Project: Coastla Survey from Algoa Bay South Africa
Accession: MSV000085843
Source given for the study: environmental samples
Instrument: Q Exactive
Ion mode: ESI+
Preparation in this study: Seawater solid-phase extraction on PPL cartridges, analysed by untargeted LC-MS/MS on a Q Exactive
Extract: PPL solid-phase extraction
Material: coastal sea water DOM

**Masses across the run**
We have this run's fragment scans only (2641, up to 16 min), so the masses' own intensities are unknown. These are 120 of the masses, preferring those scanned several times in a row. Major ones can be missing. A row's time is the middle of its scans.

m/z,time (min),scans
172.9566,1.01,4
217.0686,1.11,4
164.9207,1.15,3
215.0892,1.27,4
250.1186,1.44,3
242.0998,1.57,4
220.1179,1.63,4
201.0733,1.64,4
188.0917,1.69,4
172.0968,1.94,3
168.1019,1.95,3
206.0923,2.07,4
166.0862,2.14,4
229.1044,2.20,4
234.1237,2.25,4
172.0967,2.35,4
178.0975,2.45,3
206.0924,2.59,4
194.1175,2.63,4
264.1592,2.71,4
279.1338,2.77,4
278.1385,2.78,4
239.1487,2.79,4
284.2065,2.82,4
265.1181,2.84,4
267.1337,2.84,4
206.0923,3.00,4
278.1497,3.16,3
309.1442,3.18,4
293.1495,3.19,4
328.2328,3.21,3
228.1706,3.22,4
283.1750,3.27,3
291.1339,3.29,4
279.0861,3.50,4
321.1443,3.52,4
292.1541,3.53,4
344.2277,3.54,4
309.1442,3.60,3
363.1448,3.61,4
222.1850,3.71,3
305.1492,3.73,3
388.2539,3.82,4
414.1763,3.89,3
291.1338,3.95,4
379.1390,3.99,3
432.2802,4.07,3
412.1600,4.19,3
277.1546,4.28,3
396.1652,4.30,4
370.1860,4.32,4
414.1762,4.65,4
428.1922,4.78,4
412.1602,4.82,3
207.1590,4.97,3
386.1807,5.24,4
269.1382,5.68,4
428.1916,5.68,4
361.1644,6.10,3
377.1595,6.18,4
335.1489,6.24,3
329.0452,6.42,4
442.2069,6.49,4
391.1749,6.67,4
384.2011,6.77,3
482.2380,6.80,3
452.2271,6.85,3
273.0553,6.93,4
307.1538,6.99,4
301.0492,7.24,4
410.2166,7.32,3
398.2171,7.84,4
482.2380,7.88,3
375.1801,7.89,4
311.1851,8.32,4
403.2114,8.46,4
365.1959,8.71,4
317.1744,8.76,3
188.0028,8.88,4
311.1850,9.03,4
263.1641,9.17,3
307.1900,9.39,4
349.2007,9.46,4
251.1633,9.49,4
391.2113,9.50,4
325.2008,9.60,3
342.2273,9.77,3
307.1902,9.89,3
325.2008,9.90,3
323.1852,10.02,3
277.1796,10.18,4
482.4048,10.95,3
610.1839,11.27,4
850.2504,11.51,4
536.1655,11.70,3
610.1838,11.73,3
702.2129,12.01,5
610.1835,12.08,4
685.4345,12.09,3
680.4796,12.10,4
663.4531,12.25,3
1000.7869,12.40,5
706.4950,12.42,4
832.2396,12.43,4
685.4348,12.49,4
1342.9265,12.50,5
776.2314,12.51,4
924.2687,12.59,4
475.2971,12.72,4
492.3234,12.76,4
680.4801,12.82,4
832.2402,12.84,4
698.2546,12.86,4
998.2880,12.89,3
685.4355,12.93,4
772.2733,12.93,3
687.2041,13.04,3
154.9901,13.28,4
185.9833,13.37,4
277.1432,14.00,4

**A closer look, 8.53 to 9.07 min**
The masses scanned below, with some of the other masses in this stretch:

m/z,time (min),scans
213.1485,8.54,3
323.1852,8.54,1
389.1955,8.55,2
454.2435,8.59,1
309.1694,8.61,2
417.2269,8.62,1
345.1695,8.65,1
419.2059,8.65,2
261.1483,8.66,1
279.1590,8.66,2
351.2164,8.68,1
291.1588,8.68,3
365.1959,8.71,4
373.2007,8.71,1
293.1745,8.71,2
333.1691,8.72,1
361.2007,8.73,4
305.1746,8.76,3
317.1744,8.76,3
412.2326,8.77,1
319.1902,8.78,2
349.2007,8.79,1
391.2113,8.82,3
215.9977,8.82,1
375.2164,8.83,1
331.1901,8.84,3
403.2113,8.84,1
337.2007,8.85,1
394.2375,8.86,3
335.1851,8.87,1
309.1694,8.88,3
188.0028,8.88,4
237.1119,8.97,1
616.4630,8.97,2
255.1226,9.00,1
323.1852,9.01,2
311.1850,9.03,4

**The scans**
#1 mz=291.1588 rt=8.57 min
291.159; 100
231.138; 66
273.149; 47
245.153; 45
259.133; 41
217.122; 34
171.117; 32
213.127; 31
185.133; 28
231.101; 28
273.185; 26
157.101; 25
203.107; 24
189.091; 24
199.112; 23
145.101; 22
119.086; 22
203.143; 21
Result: Level 3: related to the [M+H-H2O]+ ion of artemisinin, CC1CCC2C(C)C(=O)OC3OC4(C)CCC1C32OO4, with +C2H2 (+26.0157 Da). That gives C17H23O4+. Treat the relationship as a lead only.
Assigned peaks:
119.086 C9H11+
171.117 C13H15+
185.133 C14H17+
189.091 C12H13O2+
199.112 C14H15O+
203.107 C13H15O2+
203.143 C14H19O+
213.127 C15H17O+
217.122 C14H17O2+
231.138 C15H19O2+
245.153 C16H21O2+
273.149 C17H21O3+
291.159 precursor

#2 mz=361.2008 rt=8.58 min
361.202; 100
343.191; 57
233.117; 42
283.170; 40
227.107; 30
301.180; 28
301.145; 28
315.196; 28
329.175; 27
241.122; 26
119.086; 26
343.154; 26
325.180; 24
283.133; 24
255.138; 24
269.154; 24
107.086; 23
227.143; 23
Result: Composition C21H29O5+; not identified further. Confidence 1.00.
Assigned peaks:
107.086 C8H11+
119.086 C9H11+
227.107 C15H15O2+
227.143 C16H19O+
233.117 C14H17O3+
241.122 C16H17O2+
255.138 C17H19O2+
269.154 C18H21O2+
283.133 C18H19O3+
283.170 C19H23O2+
301.180 C19H25O3+
315.196 C20H27O3+
325.180 C21H25O3+
329.175 C20H25O4+
343.191 C21H27O4+
361.202 precursor

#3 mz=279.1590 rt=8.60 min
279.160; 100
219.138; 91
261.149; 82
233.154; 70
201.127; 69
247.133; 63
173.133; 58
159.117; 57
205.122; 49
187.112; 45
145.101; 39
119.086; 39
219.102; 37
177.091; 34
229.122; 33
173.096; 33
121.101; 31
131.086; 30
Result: Ion C16H23O4+, likely [M+H]+ of C16H22O4; structure open. Confidence 0.91.
Assigned peaks:
119.086 C9H11+
131.086 C10H11+
173.133 C13H17+
177.091 C11H13O2+
187.112 C13H15O+
201.127 C14H17O+
205.122 C13H17O2+
219.102 C13H15O3+
219.138 C14H19O2+
229.122 C15H17O2+
233.154 C15H21O2+
247.133 C15H19O3+
261.149 C16H21O3+
279.160 precursor

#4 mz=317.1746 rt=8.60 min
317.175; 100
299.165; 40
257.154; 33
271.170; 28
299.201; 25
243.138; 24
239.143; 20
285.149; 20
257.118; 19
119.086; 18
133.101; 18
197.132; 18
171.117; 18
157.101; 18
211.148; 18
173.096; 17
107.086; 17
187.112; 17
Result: Composition C19H25O4+; not identified further. Confidence 1.00.
Assigned peaks:
107.086 C8H11+
119.086 C9H11+
171.117 C13H15+
187.112 C13H15O+
197.132 C15H17+
211.148 C16H19+
239.143 C17H19O+
243.138 C16H19O2+
257.118 C16H17O3+
257.154 C17H21O2+
271.170 C18H23O2+
285.149 C18H21O3+
299.165 C19H23O3+
317.175 precursor

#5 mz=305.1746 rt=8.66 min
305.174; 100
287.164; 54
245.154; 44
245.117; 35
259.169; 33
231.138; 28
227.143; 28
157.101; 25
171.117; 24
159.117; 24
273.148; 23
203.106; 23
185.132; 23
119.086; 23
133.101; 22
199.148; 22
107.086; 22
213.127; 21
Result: Composition C18H25O4+; not identified further. Confidence 1.00.
Assigned peaks:
107.086 C8H11+
119.086 C9H11+
171.117 C13H15+
185.132 C14H17+
199.148 C15H19+
203.106 C13H15O2+
213.127 C15H17O+
227.143 C16H19O+
231.138 C15H19O2+
245.117 C15H17O3+
245.154 C16H21O2+
259.169 C17H23O2+
273.148 C17H21O3+
287.164 C18H23O3+
305.174 precursor

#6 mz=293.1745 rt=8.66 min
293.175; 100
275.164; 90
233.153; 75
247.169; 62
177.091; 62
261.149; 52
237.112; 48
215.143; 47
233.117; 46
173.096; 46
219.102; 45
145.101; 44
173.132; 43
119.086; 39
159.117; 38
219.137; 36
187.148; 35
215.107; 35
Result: Level 3: related to the [M+H]+ ion of parthenolide, C=C1C(=O)OC2C1CCC(C)=CCCC1(C)OC21, with +C2H4O (+44.0262 Da). That gives C17H24O4 ([M+H]+). The formula is firmer than the structure.
Assigned peaks:
119.086 C9H11+
177.091 C11H13O2+
187.148 C14H19+
215.107 C14H15O2+
215.143 C15H19O+
219.102 C13H15O3+
219.137 C14H19O2+
233.117 C14H17O3+
233.153 C15H21O2+
247.169 C16H23O2+
275.164 C17H23O3+
293.175 precursor

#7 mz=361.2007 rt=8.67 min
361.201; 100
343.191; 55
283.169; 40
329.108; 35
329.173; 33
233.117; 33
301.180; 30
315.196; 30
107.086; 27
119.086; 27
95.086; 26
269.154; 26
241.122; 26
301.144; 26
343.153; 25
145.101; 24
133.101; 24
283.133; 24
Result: Composition C21H29O5+; not identified further. Confidence 1.00.
Assigned peaks:
95.086 C7H11+
107.086 C8H11+
119.086 C9H11+
233.117 C14H17O3+
241.122 C16H17O2+
269.154 C18H21O2+
283.133 C18H19O3+
283.169 C19H23O2+
301.144 C18H21O4+
301.180 C19H25O3+
315.196 C20H27O3+
343.191 C21H27O4+
361.201 precursor

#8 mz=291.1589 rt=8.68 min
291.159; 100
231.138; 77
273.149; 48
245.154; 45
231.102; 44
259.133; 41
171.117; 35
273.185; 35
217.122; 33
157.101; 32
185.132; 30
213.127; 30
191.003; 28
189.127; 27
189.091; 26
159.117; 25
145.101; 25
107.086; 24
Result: Composition C17H23O4+; not identified further. Confidence 1.00.
Assigned peaks:
107.086 C8H11+
171.117 C13H15+
185.132 C14H17+
189.091 C12H13O2+
189.127 C13H17O+
213.127 C15H17O+
217.122 C14H17O2+
231.102 C14H15O3+
231.138 C15H19O2+
245.154 C16H21O2+
259.133 C16H19O3+
273.149 C17H21O3+
291.159 precursor

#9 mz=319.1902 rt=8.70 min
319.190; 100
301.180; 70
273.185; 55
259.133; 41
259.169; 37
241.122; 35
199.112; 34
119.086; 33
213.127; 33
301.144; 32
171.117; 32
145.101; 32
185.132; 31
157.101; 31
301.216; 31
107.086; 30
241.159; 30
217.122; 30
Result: Level 3: related to the [M+H]+ ion of parthenolide, C=C1C(=O)OC2C1CCC(C)=CCCC1(C)OC21, with +C4H6O (+70.0419 Da). So [M+H]+ of C19H26O4. The formula is firmer than the structure.
Assigned peaks:
107.086 C8H11+
119.086 C9H11+
171.117 C13H15+
185.132 C14H17+
199.112 C14H15O+
213.127 C15H17O+
217.122 C14H17O2+
241.122 C16H17O2+
241.159 C17H21O+
259.133 C16H19O3+
259.169 C17H23O2+
273.185 C18H25O2+
301.180 C19H25O3+
319.190 precursor

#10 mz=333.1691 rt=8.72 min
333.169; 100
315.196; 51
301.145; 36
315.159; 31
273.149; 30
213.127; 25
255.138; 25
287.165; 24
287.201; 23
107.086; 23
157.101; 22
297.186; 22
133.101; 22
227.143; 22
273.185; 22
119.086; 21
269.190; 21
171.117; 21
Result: Composition C19H25O5+; not identified further. Confidence 1.00.
Assigned peaks:
107.086 C8H11+
119.086 C9H11+
171.117 C13H15+
213.127 C15H17O+
227.143 C16H19O+
255.138 C17H19O2+
273.149 C17H21O3+
287.165 C18H23O3+
301.145 C18H21O4+
315.159 C19H23O4+
333.169 precursor

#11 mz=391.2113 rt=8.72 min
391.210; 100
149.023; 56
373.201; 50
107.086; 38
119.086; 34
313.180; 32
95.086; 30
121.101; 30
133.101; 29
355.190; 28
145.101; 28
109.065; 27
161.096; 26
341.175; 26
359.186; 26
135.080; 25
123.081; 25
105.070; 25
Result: Composition C22H31O6+; not identified further. Confidence 1.00.
Assigned peaks:
95.086 C7H11+
105.070 C8H9+
107.086 C8H11+
109.065 C7H9O+
119.086 C9H11+
149.023 C8H5O3+
313.180 C20H25O3+
341.175 C21H25O4+
355.190 C22H27O4+
359.186 C21H27O5+
373.201 C22H29O5+
391.210 precursor

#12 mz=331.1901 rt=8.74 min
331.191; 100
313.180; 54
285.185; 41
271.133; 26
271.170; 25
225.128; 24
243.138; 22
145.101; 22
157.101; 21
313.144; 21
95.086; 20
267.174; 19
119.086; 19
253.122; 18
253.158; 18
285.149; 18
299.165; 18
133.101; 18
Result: Composition C20H27O4+; not identified further. Confidence 1.00.
Assigned peaks:
95.086 C7H11+
119.086 C9H11+
225.128 C16H17O+
243.138 C16H19O2+
253.122 C17H17O2+
253.158 C18H21O+
267.174 C19H23O+
271.133 C17H19O3+
271.170 C18H23O2+
285.149 C18H21O3+
285.185 C19H25O2+
299.165 C19H23O3+
313.180 C20H25O3+
331.191 precursor

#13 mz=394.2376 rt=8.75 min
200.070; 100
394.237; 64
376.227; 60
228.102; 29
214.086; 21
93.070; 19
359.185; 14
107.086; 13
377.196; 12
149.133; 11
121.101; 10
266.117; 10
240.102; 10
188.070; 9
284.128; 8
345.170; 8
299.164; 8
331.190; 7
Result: Composition C25H32NO3+; not identified further. Confidence 1.00.
Assigned peaks:
93.070 C7H9+
107.086 C8H11+
149.133 C11H17+
188.070 C11H10NO2+
200.070 C12H10NO2+
214.086 C13H12NO2+
228.102 C14H14NO2+
240.102 C15H14NO2+
266.117 C17H16NO2+
284.128 C17H18NO3+
299.164 C19H23O3+
376.227 C25H30NO2+
394.237 precursor

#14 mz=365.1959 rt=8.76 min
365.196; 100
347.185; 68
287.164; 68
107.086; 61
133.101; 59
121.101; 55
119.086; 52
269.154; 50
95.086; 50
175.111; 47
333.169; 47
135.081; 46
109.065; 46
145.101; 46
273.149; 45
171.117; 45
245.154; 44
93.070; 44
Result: Composition C20H29O6+; not identified further. Confidence 1.00.
Assigned peaks:
93.070 C7H9+
95.086 C7H11+
107.086 C8H11+
109.065 C7H9O+
119.086 C9H11+
171.117 C13H15+
175.111 C12H15O+
245.154 C16H21O2+
269.154 C18H21O2+
273.149 C17H21O3+
287.164 C18H23O3+
333.169 C19H25O5+
347.185 C20H27O5+
365.196 precursor

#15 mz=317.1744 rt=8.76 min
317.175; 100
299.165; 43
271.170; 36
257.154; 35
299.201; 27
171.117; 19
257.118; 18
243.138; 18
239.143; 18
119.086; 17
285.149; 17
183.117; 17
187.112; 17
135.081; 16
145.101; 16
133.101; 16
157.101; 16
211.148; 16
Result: Composition C19H25O4+; not identified further. Confidence 1.00.
Assigned peaks:
119.086 C9H11+
171.117 C13H15+
183.117 C14H15+
187.112 C13H15O+
211.148 C16H19+
239.143 C17H19O+
243.138 C16H19O2+
257.118 C16H17O3+
257.154 C17H21O2+
271.170 C18H23O2+
285.149 C18H21O3+
299.165 C19H23O3+
317.175 precursor

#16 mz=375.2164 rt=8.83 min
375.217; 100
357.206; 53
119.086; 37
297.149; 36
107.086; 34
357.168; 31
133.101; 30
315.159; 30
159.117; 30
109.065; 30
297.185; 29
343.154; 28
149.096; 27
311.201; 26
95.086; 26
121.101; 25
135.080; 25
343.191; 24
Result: Composition C22H31O5+; not identified further. Confidence 1.00.
Assigned peaks:
95.086 C7H11+
107.086 C8H11+
109.065 C7H9O+
119.086 C9H11+
297.149 C19H21O3+
297.185 C20H25O2+
311.201 C21H27O2+
315.159 C19H23O4+
343.191 C21H27O4+
357.206 C22H29O4+
375.217 precursor

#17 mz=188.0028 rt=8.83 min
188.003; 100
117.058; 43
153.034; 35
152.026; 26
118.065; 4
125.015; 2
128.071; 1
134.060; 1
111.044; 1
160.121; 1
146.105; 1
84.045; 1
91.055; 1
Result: Composition C8H8Cl2N+; not identified further. Confidence 0.99.
Assigned peaks:
118.065 C8H8N+
125.015 C7H6Cl+
152.026 C8H7ClN+
153.034 C8H8ClN+•
188.003 precursor

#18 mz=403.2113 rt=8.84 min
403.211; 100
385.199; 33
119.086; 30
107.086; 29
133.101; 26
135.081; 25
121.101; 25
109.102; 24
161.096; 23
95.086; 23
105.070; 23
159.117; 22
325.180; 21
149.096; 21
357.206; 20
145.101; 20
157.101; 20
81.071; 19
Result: Composition C23H31O6+; not identified further. Confidence 1.00.
Assigned peaks:
81.071 C6H9+
95.086 C7H11+
105.070 C8H9+
107.086 C8H11+
109.102 C8H13+
119.086 C9H11+
325.180 C21H25O3+
357.206 C22H29O4+
403.211 precursor

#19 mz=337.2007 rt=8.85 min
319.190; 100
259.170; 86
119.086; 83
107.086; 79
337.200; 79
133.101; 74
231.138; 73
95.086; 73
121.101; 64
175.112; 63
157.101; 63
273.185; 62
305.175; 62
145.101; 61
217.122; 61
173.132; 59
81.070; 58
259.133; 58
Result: Composition C19H29O5+; not identified further. Confidence 0.99.
Assigned peaks:
81.070 C6H9+
95.086 C7H11+
107.086 C8H11+
119.086 C9H11+
173.132 C13H17+
175.112 C12H15O+
217.122 C14H17O2+
231.138 C15H19O2+
259.133 C16H19O3+
259.170 C17H23O2+
273.185 C18H25O2+
305.175 C18H25O4+
319.190 C19H27O4+
337.200 precursor

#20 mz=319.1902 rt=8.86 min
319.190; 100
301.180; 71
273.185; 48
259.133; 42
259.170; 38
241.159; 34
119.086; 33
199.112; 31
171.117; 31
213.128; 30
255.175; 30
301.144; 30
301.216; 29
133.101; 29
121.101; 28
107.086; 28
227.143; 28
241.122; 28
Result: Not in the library, but it fragments like parthenolide (C=C1C(=O)OC2C1CCC(C)=CCCC1(C)OC21) offset by +70.0419 = +C4H6O. Likely C19H26O4, observed as [M+H]+. The link is tentative.
Assigned peaks:
107.086 C8H11+
119.086 C9H11+
171.117 C13H15+
199.112 C14H15O+
213.128 C15H17O+
227.143 C16H19O+
241.122 C16H17O2+
241.159 C17H21O+
255.175 C18H23O+
259.133 C16H19O3+
259.170 C17H23O2+
273.185 C18H25O2+
301.180 C19H25O3+
319.190 precursor

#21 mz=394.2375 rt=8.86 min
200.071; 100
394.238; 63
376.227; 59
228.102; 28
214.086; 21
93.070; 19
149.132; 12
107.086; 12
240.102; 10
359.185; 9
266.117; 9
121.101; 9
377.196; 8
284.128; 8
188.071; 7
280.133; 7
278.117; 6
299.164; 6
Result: Composition C25H32NO3+; not identified further. Confidence 1.00.
Assigned peaks:
93.070 C7H9+
107.086 C8H11+
149.132 C11H17+
188.071 C11H10NO2+
200.071 C12H10NO2+
214.086 C13H12NO2+
228.102 C14H14NO2+
240.102 C15H14NO2+
266.117 C17H16NO2+
278.117 C18H16NO2+
280.133 C18H18NO2+
284.128 C17H18NO3+
299.164 C19H23O3+
376.227 C25H30NO2+
394.238 precursor

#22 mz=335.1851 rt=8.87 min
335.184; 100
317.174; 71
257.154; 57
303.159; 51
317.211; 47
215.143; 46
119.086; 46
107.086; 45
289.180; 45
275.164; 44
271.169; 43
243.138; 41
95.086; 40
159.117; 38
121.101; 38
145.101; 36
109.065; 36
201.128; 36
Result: Composition C19H27O5+; not identified further. Confidence 1.00.
Assigned peaks:
95.086 C7H11+
107.086 C8H11+
109.065 C7H9O+
119.086 C9H11+
201.128 C14H17O+
215.143 C15H19O+
243.138 C16H19O2+
257.154 C17H21O2+
271.169 C18H23O2+
275.164 C17H23O3+
289.180 C18H25O3+
303.159 C18H23O4+
317.174 C19H25O4+
335.184 precursor

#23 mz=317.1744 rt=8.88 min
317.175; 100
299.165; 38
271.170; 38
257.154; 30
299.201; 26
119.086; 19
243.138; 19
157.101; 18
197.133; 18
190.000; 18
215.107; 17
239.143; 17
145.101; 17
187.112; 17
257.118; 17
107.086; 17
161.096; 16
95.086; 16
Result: Composition C19H25O4+; not identified further. Confidence 1.00.
Assigned peaks:
95.086 C7H11+
107.086 C8H11+
119.086 C9H11+
187.112 C13H15O+
197.133 C15H17+
215.107 C14H15O2+
239.143 C17H19O+
243.138 C16H19O2+
257.118 C16H17O3+
257.154 C17H21O2+
271.170 C18H23O2+
299.165 C19H23O3+
317.175 precursor

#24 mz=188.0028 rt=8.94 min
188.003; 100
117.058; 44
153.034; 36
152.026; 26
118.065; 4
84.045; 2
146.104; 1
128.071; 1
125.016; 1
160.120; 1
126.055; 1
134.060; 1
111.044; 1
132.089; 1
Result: Composition C8H8Cl2N+; not identified further. Confidence 0.99.
Assigned peaks:
118.065 C8H8N+
152.026 C8H7ClN+
153.034 C8H8ClN+•
188.003 precursor

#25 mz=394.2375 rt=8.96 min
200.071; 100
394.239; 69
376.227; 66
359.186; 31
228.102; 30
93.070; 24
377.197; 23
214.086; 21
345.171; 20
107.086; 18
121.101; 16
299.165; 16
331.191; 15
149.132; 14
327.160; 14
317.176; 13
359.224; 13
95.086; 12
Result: Best ion formula, uncertain: C25H32NO3+. Confidence 0.79.
Assigned peaks:
93.070 C7H9+
95.086 C7H11+
107.086 C8H11+
149.132 C11H17+
200.071 C12H10NO2+
214.086 C13H12NO2+
228.102 C14H14NO2+
359.224 C25H29NO+•
376.227 C25H30NO2+
394.239 precursor

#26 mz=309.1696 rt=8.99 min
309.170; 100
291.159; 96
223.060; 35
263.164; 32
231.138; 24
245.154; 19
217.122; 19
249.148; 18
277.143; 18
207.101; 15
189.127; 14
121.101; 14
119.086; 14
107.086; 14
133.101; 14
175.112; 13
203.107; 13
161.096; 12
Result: Composition C17H25O5+; not identified further. A better scan would help confirm this. Confidence 0.94.
Assigned peaks:
107.086 C8H11+
119.086 C9H11+
175.112 C12H15O+
189.127 C13H17O+
203.107 C13H15O2+
207.101 C12H15O3+
217.122 C14H17O2+
223.060 C11H11O5+
231.138 C15H19O2+
245.154 C16H21O2+
249.148 C15H21O3+
263.164 C16H23O3+
277.143 C16H21O4+
291.159 C17H23O4+
309.170 precursor

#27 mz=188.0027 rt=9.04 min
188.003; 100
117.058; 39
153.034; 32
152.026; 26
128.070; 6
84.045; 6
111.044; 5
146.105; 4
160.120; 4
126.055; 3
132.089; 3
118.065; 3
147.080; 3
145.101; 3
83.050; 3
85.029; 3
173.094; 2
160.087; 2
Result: Composition C8H8Cl2N+; not identified further.

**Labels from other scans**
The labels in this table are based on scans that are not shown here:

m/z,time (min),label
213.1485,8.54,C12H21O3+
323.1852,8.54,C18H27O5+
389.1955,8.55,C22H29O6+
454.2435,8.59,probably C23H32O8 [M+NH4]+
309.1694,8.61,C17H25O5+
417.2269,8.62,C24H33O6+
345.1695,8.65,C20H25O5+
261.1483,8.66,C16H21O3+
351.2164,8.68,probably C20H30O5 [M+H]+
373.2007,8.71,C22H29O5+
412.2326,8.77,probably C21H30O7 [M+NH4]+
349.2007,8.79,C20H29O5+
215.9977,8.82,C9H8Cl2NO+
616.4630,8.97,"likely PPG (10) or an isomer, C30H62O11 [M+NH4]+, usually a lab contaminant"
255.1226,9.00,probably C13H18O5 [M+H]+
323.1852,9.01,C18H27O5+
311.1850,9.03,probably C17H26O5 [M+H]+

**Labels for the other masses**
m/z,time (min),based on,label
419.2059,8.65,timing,probably [M+H-H2O]+ of the molecule that gives 454.2435 (C23H32O8)
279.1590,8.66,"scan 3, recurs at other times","probably C16H22O4 [M+H]+ (perhaps background, or a peak's tail)"
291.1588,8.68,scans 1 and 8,C17H23O4+
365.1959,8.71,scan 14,C20H29O6+
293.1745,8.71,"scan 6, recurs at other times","probably C17H24O4 [M+H]+ (perhaps background, or a peak's tail)"
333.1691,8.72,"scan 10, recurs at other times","C19H25O5+ (perhaps background, or a peak's tail)"
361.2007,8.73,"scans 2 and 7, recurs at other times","C21H29O5+ (perhaps background, or a peak's tail)"
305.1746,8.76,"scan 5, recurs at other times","C18H25O4+ (perhaps background, or a peak's tail)"
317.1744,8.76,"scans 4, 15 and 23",C19H25O4+
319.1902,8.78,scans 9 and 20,probably C19H26O4 [M+H]+
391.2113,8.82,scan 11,C22H31O6+
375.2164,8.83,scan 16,C22H31O5+
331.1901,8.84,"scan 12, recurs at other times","C20H27O4+ (perhaps background, or a peak's tail)"
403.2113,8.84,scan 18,C23H31O6+
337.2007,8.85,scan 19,C19H29O5+
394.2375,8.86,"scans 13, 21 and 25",C25H32NO3+
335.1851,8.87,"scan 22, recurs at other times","C19H27O5+ (perhaps background, or a peak's tail)"
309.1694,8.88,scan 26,probably C17H25O5+
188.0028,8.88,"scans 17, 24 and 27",C8H8Cl2N+
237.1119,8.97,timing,probably [M+H-H2O]+ of the molecule that gives 255.1226 (C13H18O5)

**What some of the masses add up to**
- At 8.59 min, 2 masses probably come from one molecule, C23H32O8: 454.2435 [M+NH4]+ and 419.2059 [M+H-H2O]+.
- At 9.00 min, 2 masses probably come from one molecule, C13H18O5: 255.1226 [M+H]+ and 237.1119 [M+H-H2O]+.